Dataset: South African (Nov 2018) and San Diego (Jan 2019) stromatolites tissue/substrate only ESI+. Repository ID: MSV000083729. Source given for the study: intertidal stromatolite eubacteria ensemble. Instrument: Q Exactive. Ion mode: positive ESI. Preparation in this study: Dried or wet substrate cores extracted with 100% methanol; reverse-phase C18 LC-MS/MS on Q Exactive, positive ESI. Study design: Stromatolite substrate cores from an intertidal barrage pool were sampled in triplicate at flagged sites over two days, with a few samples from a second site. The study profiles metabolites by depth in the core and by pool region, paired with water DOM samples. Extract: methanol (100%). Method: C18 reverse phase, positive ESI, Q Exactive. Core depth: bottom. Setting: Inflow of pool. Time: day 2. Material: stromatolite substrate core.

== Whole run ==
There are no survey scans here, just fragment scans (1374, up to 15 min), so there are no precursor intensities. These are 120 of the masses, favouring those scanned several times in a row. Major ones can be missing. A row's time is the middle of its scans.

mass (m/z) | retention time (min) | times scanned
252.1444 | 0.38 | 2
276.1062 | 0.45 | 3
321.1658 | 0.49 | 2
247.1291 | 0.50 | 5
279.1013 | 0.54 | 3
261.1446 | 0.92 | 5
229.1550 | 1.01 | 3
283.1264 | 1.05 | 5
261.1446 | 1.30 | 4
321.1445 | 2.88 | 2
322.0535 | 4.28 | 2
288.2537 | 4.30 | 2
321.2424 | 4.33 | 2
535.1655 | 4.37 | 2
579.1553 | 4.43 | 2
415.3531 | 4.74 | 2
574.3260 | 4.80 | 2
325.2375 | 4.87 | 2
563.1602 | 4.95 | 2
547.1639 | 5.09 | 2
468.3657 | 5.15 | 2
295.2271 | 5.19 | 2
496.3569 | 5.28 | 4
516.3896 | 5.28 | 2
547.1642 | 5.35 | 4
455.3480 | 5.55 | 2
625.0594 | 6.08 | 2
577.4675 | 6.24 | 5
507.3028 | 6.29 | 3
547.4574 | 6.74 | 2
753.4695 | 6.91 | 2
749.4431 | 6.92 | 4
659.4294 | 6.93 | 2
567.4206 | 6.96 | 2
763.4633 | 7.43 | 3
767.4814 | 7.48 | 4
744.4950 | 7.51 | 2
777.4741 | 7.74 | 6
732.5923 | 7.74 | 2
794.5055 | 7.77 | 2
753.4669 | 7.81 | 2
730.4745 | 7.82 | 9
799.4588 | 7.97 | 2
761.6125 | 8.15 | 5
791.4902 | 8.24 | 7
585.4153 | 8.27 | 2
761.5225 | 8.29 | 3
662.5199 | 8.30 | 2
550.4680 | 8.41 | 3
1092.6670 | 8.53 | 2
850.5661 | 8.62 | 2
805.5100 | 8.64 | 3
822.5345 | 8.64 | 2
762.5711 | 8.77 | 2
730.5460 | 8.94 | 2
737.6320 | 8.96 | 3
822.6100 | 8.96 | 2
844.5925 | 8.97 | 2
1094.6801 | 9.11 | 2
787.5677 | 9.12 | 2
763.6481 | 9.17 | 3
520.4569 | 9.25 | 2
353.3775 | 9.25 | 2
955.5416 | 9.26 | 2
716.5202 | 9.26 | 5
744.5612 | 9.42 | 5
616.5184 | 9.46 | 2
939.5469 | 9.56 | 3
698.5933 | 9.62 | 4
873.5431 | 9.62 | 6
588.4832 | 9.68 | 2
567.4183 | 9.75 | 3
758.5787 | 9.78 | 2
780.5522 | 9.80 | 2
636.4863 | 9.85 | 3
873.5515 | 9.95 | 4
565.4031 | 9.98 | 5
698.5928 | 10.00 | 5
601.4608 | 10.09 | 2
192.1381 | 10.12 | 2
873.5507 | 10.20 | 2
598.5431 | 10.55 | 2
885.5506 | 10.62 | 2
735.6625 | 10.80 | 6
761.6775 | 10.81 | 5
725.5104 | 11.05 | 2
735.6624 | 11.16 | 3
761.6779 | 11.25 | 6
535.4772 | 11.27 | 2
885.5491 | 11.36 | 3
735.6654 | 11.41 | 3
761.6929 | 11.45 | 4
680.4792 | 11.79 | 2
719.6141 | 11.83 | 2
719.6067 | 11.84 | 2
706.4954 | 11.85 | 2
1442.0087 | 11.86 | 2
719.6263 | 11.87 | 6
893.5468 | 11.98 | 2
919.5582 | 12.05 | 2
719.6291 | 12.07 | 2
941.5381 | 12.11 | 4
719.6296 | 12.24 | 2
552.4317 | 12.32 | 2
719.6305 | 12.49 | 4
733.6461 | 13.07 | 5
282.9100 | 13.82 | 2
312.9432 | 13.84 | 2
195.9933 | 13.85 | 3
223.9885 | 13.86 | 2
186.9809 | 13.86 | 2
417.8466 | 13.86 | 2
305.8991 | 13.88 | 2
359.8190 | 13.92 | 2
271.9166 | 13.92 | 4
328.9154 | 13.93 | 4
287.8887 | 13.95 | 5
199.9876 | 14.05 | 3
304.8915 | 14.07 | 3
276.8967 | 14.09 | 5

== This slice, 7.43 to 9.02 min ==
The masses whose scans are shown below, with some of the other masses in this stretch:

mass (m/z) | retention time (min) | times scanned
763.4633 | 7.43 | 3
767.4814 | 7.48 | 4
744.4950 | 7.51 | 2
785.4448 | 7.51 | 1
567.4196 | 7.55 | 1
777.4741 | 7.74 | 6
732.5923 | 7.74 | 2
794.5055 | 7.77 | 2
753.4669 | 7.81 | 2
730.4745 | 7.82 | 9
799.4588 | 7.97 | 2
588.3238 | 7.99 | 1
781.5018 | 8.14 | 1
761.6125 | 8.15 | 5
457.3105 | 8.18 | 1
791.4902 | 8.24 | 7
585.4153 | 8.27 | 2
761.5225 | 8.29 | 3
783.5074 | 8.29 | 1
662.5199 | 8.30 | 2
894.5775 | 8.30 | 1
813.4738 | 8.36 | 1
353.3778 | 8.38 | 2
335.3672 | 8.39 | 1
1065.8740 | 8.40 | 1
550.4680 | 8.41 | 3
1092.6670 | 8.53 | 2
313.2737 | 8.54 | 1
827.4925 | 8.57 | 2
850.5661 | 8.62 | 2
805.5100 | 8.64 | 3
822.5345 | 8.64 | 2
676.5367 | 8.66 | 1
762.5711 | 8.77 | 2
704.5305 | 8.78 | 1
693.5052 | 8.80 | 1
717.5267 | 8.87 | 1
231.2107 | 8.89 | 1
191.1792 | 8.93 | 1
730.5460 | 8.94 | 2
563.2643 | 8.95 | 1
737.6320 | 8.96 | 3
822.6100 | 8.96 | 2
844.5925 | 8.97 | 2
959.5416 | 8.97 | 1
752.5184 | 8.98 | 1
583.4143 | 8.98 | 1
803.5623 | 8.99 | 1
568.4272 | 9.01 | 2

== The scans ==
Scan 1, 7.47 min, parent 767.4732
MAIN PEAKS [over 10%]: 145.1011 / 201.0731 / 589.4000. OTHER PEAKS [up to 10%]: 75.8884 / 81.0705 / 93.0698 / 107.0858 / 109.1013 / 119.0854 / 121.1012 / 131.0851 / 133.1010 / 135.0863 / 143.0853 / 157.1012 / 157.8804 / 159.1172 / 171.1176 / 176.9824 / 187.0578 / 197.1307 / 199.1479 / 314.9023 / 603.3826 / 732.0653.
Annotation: Fragments with one fitting formula: 159.1172 C12H15+, 145.1011 C11H13+, 143.0853 C11H11+, 121.1012 C9H13+, 119.0854 C9H11+, 93.0698 C7H9+.

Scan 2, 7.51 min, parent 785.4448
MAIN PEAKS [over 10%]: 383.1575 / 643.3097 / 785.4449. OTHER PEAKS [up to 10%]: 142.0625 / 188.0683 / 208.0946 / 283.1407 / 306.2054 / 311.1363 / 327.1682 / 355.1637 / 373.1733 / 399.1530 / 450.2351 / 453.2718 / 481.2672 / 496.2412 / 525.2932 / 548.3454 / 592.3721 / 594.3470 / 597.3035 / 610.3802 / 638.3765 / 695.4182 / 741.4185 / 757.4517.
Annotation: C43H62N4NaO8+; most likely C43H62N4O8 as [M+Na]+. No structure assigned. This ion alone may not settle the call. Confidence 0.78.
Annotated peaks:
  m/z 142.0625 C8H9NNa+
  m/z 188.0683 C9H11NNaO2+
  m/z 208.0946 C9H15NNaO3+
  m/z 306.2054 C18H28NO3+
  m/z 327.1682 C17H24N2NaO3+
  m/z 399.1530 C19H24N2NaO6+
  m/z 450.2351 C24H33N3NaO4+
  m/z 496.2412 C25H35N3NaO6+
  m/z 548.3454 C31H47N3NaO4+
  m/z 597.3035 C33H42N4NaO5+
  m/z 638.3765 C34H53N3NaO7+
  m/z 643.3097 C34H44N4NaO7+
  m/z 757.4517 C42H62N4NaO7+
  m/z 785.4449 C43H62N4NaO8+ (precursor)

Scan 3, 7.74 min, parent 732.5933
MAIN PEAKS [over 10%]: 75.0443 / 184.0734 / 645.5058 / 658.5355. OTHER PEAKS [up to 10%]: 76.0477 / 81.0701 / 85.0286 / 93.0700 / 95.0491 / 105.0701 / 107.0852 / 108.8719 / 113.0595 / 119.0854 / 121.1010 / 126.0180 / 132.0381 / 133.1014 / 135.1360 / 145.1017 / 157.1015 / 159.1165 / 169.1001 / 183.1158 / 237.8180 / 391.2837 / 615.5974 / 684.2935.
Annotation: Fragments with one fitting formula: 159.1165 C12H15+, 145.1017 C11H13+, 133.1014 C10H13+, 121.1010 C9H13+, 119.0854 C9H11+, 113.0595 C6H9O2+, 107.0852 C8H11+, 95.0491 C6H7O+, 85.0286 C4H5O2+, 75.0443 C3H7O2+.

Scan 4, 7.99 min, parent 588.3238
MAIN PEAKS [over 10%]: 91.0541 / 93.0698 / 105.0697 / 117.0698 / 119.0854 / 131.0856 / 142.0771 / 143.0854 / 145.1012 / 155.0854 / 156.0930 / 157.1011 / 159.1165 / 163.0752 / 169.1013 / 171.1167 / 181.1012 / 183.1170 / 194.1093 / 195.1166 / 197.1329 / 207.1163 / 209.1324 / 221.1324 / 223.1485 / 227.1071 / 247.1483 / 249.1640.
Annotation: Tentative formulas, best first: C25H50NO14+ 0.41. Fragments with one fitting formula: 171.1167 C13H15+, 169.1013 C13H13+, 159.1165 C12H15+, 157.1011 C12H13+, 155.0854 C12H11+, 145.1012 C11H13+, 143.0854 C11H11+, 131.0856 C10H11+, 119.0854 C9H11+, 117.0698 C9H9+, 105.0697 C8H9+, 93.0698 C7H9+, 91.0541 C7H7+. Commonly read as 91.0541 (benzyl or tropylium), though other structures fit.

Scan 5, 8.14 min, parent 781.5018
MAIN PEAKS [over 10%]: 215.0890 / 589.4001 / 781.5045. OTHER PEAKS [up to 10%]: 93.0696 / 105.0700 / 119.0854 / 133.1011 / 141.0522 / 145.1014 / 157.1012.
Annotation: C48H70NaO7+; most likely C48H70O7 as [M+Na]+. No structure assigned. Confidence 0.99. Likely class: Prenol lipids.
Annotated peaks:
  m/z 145.1014 C11H13+
  m/z 215.0890 C8H16NaO5+
  m/z 589.4001 C40H54NaO2+
  m/z 781.5045 C48H70NaO7+ (precursor)
Structure candidates for C48H70O7 [M+Na]+, most likely first:
  43% Myxol 2'-(2,4-di-O-methyl-fucoside), COC1C(C)OC(OC(C=CC(C)=CC=CC(C)=CC=CC(C)=CC=CC=C(C)C=CC=C(C)C=CC2=C(C)CC(O)CC2(C)C)C(C)(C)O)C(OC)C1O
  57% not listed

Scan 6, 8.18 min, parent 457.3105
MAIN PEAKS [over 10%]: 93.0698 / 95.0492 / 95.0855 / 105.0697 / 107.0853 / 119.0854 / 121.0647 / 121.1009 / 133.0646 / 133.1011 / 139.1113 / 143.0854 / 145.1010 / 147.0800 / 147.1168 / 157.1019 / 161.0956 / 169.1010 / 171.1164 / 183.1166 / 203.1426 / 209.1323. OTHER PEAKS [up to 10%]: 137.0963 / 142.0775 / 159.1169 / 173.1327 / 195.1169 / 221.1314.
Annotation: C32H41O2+; most likely C32H40O2 as [M+H]+. No structure assigned. Confidence 0.93. Likely class: Prenol lipids.
Annotated peaks:
  m/z 93.0698 C7H9+
  m/z 95.0492 C6H7O+
  m/z 95.0855 C7H11+
  m/z 105.0697 C8H9+
  m/z 107.0853 C8H11+
  m/z 119.0854 C9H11+
  m/z 121.0647 C8H9O+
  m/z 121.1009 C9H13+
  m/z 133.0646 C9H9O+
  m/z 133.1011 C10H13+
  m/z 137.0963 C9H13O+
  m/z 139.1113 C9H15O+
  m/z 143.0854 C11H11+
  m/z 145.1010 C11H13+
  m/z 147.0800 C10H11O+
  m/z 147.1168 C11H15+
  m/z 157.1019 C12H13+
  m/z 159.1169 C12H15+
  m/z 161.0956 C11H13O+
  m/z 169.1010 C13H13+
  m/z 171.1164 C13H15+
  m/z 173.1327 C13H17+
  m/z 183.1166 C14H15+
  m/z 195.1169 C15H15+
  m/z 203.1426 C14H19O+
  m/z 209.1323 C16H17+
  m/z 221.1314 C17H17+
Structure candidates for C32H40O2 [M+H]+, most likely first:
  21% CC(C=CC=C(C)C=CC=O)=CC=CC=C(C)C=CC=C(C)C=CC1=C(C)C(=O)CCC1(C)C (in silico)
  79% not listed

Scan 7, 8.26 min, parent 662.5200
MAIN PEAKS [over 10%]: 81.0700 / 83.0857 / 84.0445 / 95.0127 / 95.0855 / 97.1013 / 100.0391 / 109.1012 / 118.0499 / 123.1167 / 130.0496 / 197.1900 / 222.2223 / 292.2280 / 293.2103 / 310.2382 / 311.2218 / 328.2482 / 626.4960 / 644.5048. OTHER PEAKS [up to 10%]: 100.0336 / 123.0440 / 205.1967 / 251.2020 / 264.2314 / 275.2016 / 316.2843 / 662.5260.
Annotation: C36H72NO9+; most likely C36H71NO9 as [M+H]+. No structure assigned. Confidence 0.82.
Annotated peaks:
  m/z 81.0700 C6H9+
  m/z 83.0857 C6H11+
  m/z 84.0445 C4H6NO+
  m/z 95.0127 C5H3O2+
  m/z 95.0855 C7H11+
  m/z 97.1013 C7H13+
  m/z 100.0391 C4H6NO2+
  m/z 109.1012 C8H13+
  m/z 118.0499 C4H8NO3+
  m/z 123.0440 C7H7O2+
  m/z 123.1167 C9H15+
  m/z 130.0496 C5H8NO3+
  m/z 197.1900 C13H25O+
  m/z 222.2223 C15H28N+
  m/z 264.2314 C17H30NO+
  m/z 275.2016 C18H27O2+
  m/z 292.2280 C18H30NO2+
  m/z 293.2103 C18H29O3+
  m/z 310.2382 C18H32NO3+
  m/z 311.2218 C18H31O4+
  m/z 316.2843 C18H38NO3+
  m/z 328.2482 C18H34NO4+
  m/z 626.4960 C36H68NO7+
  m/z 662.5260 C36H72NO9+ (precursor)

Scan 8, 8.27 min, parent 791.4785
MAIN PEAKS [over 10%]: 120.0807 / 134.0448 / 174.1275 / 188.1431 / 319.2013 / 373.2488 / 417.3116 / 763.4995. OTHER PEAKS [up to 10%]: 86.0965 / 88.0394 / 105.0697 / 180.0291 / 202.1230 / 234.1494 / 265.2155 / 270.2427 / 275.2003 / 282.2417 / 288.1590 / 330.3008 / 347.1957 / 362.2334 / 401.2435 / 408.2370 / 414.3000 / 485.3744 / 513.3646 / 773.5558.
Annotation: Fragments with one fitting formula: 174.1275 C12H16N+, 120.0807 C8H10N+, 105.0697 C8H9+. Commonly read as 120.0807 (phenylalanine immonium), though other structures fit.

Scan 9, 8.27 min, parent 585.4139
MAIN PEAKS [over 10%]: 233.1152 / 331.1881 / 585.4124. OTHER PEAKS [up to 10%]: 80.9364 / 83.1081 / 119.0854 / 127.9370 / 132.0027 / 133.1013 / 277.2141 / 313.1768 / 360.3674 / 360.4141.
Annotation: Tentative formulas, best first: C34H58NaO6+ 0.10. Fragments with one fitting formula: 133.1013 C10H13+.

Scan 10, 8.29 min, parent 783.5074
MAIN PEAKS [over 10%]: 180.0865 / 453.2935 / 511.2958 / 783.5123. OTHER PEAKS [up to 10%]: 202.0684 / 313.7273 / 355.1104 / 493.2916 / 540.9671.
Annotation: Tentative composition C48H70NaO7+. What was isolated is the M+2 isotope of that ion.

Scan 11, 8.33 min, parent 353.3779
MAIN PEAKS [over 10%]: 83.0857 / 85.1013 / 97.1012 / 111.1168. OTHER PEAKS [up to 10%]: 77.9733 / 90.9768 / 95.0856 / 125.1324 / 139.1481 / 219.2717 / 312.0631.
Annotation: Composition C24H49O+; not identified further. Confidence 0.97. Likely class: Fatty Acyls.
Annotated peaks:
  m/z 83.0857 C6H11+
  m/z 85.1013 C6H13+
  m/z 97.1012 C7H13+
  m/z 111.1168 C8H15+
  m/z 125.1324 C9H17+

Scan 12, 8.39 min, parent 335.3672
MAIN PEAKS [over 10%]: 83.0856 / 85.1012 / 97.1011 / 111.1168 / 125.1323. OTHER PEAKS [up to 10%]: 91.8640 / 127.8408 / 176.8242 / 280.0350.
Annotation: Tentative composition C24H47+. Confidence 0.89.
Annotated peaks:
  m/z 83.0856 C6H11+
  m/z 85.1012 C6H13+
  m/z 97.1011 C7H13+
  m/z 111.1168 C8H15+
  m/z 125.1323 C9H17+

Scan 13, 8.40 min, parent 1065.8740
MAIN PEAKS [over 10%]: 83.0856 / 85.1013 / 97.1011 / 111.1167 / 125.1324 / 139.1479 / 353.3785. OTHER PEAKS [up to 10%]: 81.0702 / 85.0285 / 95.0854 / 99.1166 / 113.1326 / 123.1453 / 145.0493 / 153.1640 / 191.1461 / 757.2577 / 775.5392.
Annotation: C60H121O14+; most likely C30H60O7 as [2M+H]+. No structure assigned. This ion alone may not settle the call. Confidence 0.74.
Annotated peaks:
  m/z 81.0702 C6H9+
  m/z 83.0856 C6H11+
  m/z 85.0285 C4H5O2+
  m/z 85.1013 C6H13+
  m/z 95.0854 C7H11+
  m/z 97.1011 C7H13+
  m/z 99.1166 C7H15+
  m/z 111.1167 C8H15+
  m/z 113.1326 C8H17+
  m/z 125.1324 C9H17+
  m/z 139.1479 C10H19+
  m/z 145.0493 C6H9O4+
  m/z 153.1640 C11H21+
  m/z 353.3785 C24H49O+

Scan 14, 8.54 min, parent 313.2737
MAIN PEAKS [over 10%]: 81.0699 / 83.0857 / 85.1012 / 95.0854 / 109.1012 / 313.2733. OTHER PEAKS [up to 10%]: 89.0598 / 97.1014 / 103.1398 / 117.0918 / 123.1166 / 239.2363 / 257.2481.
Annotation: Composition C19H37O3+; not identified further. Confidence 1.00. Likely class: Glycerolipids.
Annotated peaks:
  m/z 81.0699 C6H9+
  m/z 83.0857 C6H11+
  m/z 85.1012 C6H13+
  m/z 95.0854 C7H11+
  m/z 97.1014 C7H13+
  m/z 109.1012 C8H13+
  m/z 117.0918 C6H13O2+
  m/z 123.1166 C9H15+
  m/z 239.2363 C16H31O+
  m/z 257.2481 C16H33O2+
  m/z 313.2733 C19H37O3+ (precursor)

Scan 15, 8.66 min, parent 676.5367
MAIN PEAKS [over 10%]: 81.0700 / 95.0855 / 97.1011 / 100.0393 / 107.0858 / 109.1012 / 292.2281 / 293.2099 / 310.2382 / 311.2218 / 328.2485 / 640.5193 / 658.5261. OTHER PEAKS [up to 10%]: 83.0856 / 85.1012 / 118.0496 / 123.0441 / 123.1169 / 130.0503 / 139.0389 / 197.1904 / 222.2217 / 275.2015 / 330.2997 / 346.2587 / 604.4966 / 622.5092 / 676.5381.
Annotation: Tentative composition C37H74NO9+. Confidence 0.70.
Annotated peaks:
  m/z 81.0700 C6H9+
  m/z 83.0856 C6H11+
  m/z 85.1012 C6H13+
  m/z 95.0855 C7H11+
  m/z 97.1011 C7H13+
  m/z 100.0393 C4H6NO2+
  m/z 107.0858 C8H11+
  m/z 109.1012 C8H13+
  m/z 118.0496 C4H8NO3+
  m/z 123.0441 C7H7O2+
  m/z 123.1169 C9H15+
  m/z 130.0503 C5H8NO3+
  m/z 139.0389 C7H7O3+
  m/z 197.1904 C13H25O+
  m/z 222.2217 C15H28N+
  m/z 275.2015 C18H27O2+
  m/z 292.2281 C18H30NO2+
  m/z 293.2099 C18H29O3+
  m/z 310.2382 C18H32NO3+
  m/z 311.2218 C18H31O4+
  m/z 328.2485 C18H34NO4+
  m/z 330.2997 C19H40NO3+
  m/z 346.2587 C18H36NO5+
  m/z 658.5261 C37H72NO8+
  m/z 676.5381 C37H74NO9+ (precursor)

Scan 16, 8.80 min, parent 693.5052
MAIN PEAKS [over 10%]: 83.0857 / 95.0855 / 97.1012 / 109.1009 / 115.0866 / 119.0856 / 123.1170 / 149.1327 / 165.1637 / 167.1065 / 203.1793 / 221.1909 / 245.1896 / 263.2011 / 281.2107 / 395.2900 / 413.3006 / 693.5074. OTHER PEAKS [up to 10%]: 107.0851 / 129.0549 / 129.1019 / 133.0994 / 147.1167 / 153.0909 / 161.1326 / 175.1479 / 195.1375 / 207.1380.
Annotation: Tentative formulas, best first: C39H69N2O8+ 0.83. Top candidate: [M+H]+ of C39H68N2O8. Assuming C39H69N2O8+: assigned product ions: 413.3006 C22H41N2O5+, 395.2900 C22H39N2O4+, 281.2107 C17H29O3+, 263.2011 C17H27O2+, 245.1896 C17H25O+, 221.1909 C15H25O+, 207.1380 C13H19O2+, 203.1793 C15H23+, 195.1375 C12H19O2+, 175.1479 C13H19+, 167.1065 C10H15O2+, 165.1637 C12H21+, 161.1326 C12H17+, 153.0909 C9H13O2+, 149.1327 C11H17+, 147.1167 C11H15+, 129.1019 C6H13N2O+, 129.0549 C6H9O3+, 123.1170 C9H15+, 119.0856 C9H11+, 115.0866 C5H11N2O+, 109.1009 C8H13+, 107.0851 C8H11+, 97.1012 C7H13+, 95.0855 C7H11+, 83.0857 C6H11+.

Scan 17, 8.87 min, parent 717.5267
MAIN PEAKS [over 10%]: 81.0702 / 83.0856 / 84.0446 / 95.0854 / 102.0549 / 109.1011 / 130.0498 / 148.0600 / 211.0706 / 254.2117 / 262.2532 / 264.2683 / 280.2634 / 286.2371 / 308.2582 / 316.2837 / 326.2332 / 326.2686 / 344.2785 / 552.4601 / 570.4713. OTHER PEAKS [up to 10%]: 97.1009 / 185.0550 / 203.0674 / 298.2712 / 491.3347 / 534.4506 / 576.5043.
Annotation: Tentative formulas, best first: C38H73N2O10+ 0.14. Fragments with one fitting formula: 130.0498 C5H8NO3+, 109.1011 C8H13+, 102.0549 C4H8NO2+, 97.1009 C7H13+, 95.0854 C7H11+, 84.0446 C4H6NO+, 83.0856 C6H11+, 81.0702 C6H9+. Commonly read as 84.0446 (glutamate or glutamine fragment), though other structures fit.

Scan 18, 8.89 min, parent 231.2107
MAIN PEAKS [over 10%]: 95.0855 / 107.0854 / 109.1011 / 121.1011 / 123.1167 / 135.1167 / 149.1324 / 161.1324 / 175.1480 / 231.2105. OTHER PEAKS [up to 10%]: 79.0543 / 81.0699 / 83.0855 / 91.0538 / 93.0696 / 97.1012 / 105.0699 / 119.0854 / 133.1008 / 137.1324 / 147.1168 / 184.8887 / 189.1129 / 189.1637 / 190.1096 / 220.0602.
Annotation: Composition C17H27+; not identified further. Confidence 1.00.
Annotated peaks:
  m/z 79.0543 C6H7+
  m/z 81.0699 C6H9+
  m/z 83.0855 C6H11+
  m/z 91.0538 C7H7+
  m/z 93.0696 C7H9+
  m/z 95.0855 C7H11+
  m/z 97.1012 C7H13+
  m/z 105.0699 C8H9+
  m/z 107.0854 C8H11+
  m/z 109.1011 C8H13+
  m/z 119.0854 C9H11+
  m/z 121.1011 C9H13+
  m/z 123.1167 C9H15+
  m/z 133.1008 C10H13+
  m/z 135.1167 C10H15+
  m/z 137.1324 C10H17+
  m/z 147.1168 C11H15+
  m/z 149.1324 C11H17+
  m/z 161.1324 C12H17+
  m/z 175.1480 C13H19+
  m/z 189.1637 C14H21+
  m/z 231.2105 C17H27+ (precursor)

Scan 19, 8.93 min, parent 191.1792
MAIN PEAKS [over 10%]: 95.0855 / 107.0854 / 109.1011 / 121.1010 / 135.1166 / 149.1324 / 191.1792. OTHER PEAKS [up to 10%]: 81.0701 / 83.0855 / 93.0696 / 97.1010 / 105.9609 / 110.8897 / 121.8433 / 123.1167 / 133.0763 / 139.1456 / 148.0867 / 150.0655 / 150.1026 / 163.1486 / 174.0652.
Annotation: Composition C14H23+; not identified further. Confidence 1.00.
Annotated peaks:
  m/z 81.0701 C6H9+
  m/z 83.0855 C6H11+
  m/z 93.0696 C7H9+
  m/z 95.0855 C7H11+
  m/z 97.1010 C7H13+
  m/z 107.0854 C8H11+
  m/z 109.1011 C8H13+
  m/z 121.1010 C9H13+
  m/z 123.1167 C9H15+
  m/z 135.1166 C10H15+
  m/z 149.1324 C11H17+
  m/z 163.1486 C12H19+
  m/z 191.1792 C14H23+ (precursor)

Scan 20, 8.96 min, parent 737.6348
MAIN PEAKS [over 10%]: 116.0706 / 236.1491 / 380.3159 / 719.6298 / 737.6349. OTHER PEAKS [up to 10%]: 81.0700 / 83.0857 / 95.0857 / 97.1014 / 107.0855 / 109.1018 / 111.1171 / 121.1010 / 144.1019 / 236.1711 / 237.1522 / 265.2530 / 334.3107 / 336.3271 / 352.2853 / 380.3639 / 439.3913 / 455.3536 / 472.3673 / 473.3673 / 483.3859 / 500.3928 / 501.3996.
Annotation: Fragments with one fitting formula: 144.1019 C7H14NO2+, 116.0706 C5H10NO2+, 97.1014 C7H13+, 95.0857 C7H11+, 83.0857 C6H11+, 81.0700 C6H9+.

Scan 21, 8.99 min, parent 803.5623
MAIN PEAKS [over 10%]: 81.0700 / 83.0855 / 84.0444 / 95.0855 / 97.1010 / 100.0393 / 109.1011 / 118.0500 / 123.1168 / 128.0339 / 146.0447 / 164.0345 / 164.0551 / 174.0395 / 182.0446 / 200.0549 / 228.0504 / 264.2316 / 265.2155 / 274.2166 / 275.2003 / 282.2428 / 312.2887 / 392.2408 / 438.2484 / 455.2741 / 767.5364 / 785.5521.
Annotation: Losses from the precursor: H2O to 785.5521. Fragments with one fitting formula: 128.0339 C5H6NO3+, 123.1168 C9H15+, 118.0500 C4H8NO3+, 109.1011 C8H13+, 100.0393 C4H6NO2+, 97.1010 C7H13+, 95.0855 C7H11+, 84.0444 C4H6NO+, 83.0855 C6H11+, 81.0700 C6H9+. Commonly read as 84.0444 (glutamate or glutamine fragment), though other structures fit.

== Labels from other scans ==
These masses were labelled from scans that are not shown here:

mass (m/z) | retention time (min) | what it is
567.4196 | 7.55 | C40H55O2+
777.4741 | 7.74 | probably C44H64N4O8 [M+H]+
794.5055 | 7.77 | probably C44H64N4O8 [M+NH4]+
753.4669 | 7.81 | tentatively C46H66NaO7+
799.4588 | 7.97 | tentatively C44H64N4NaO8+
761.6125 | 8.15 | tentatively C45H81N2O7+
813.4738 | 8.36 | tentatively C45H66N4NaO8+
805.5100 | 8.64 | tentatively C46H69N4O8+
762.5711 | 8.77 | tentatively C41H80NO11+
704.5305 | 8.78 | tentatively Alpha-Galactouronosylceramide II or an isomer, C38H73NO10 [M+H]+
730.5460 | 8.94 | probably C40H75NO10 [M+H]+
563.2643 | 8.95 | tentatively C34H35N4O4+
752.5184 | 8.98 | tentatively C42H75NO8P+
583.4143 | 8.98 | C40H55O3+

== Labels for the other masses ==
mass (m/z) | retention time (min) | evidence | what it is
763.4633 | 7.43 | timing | probably [M+H]+ of the molecule that gives 785.4448 (C43H62N4O8)
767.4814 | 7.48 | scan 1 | no label
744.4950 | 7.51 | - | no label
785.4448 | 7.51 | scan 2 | probably C43H62N4O8 [M+Na]+
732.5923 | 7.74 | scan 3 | no label
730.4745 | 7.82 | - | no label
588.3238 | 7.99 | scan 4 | no label
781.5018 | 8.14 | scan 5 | probably C48H70O7 [M+Na]+
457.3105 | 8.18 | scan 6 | probably C32H40O2 [M+H]+
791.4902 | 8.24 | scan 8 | no label
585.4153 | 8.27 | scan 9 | no label
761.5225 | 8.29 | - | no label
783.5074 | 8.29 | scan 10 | perhaps an isotope peak of C48H70NaO7+
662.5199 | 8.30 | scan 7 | probably C36H71NO9 [M+H]+
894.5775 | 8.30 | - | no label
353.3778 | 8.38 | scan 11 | C24H49O+
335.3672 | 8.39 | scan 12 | tentatively C24H47+
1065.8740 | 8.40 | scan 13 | probably C30H60O7 [2M+H]+
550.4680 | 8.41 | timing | probably [M+NH4]+ of the molecule that gives 1065.8740 (C30H60O7)
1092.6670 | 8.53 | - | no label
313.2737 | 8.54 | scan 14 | C19H37O3+
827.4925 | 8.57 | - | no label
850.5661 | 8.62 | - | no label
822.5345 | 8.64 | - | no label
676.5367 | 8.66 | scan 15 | tentatively C37H74NO9+
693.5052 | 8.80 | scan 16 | no label
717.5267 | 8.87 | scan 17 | no label
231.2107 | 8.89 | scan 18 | C17H27+
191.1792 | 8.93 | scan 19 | C14H23+
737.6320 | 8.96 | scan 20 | no label
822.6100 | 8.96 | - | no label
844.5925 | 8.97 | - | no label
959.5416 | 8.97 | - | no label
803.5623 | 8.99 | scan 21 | no label
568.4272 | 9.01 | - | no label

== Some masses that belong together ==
- At 7.51 min, 2 masses probably come from one molecule, C43H62N4O8: 785.4448 [M+Na]+ and 763.4633 [M+H]+.
- At 8.40 min, 2 masses probably come from one molecule, C30H60O7: 1065.8740 [2M+H]+ and 550.4680 [M+NH4]+.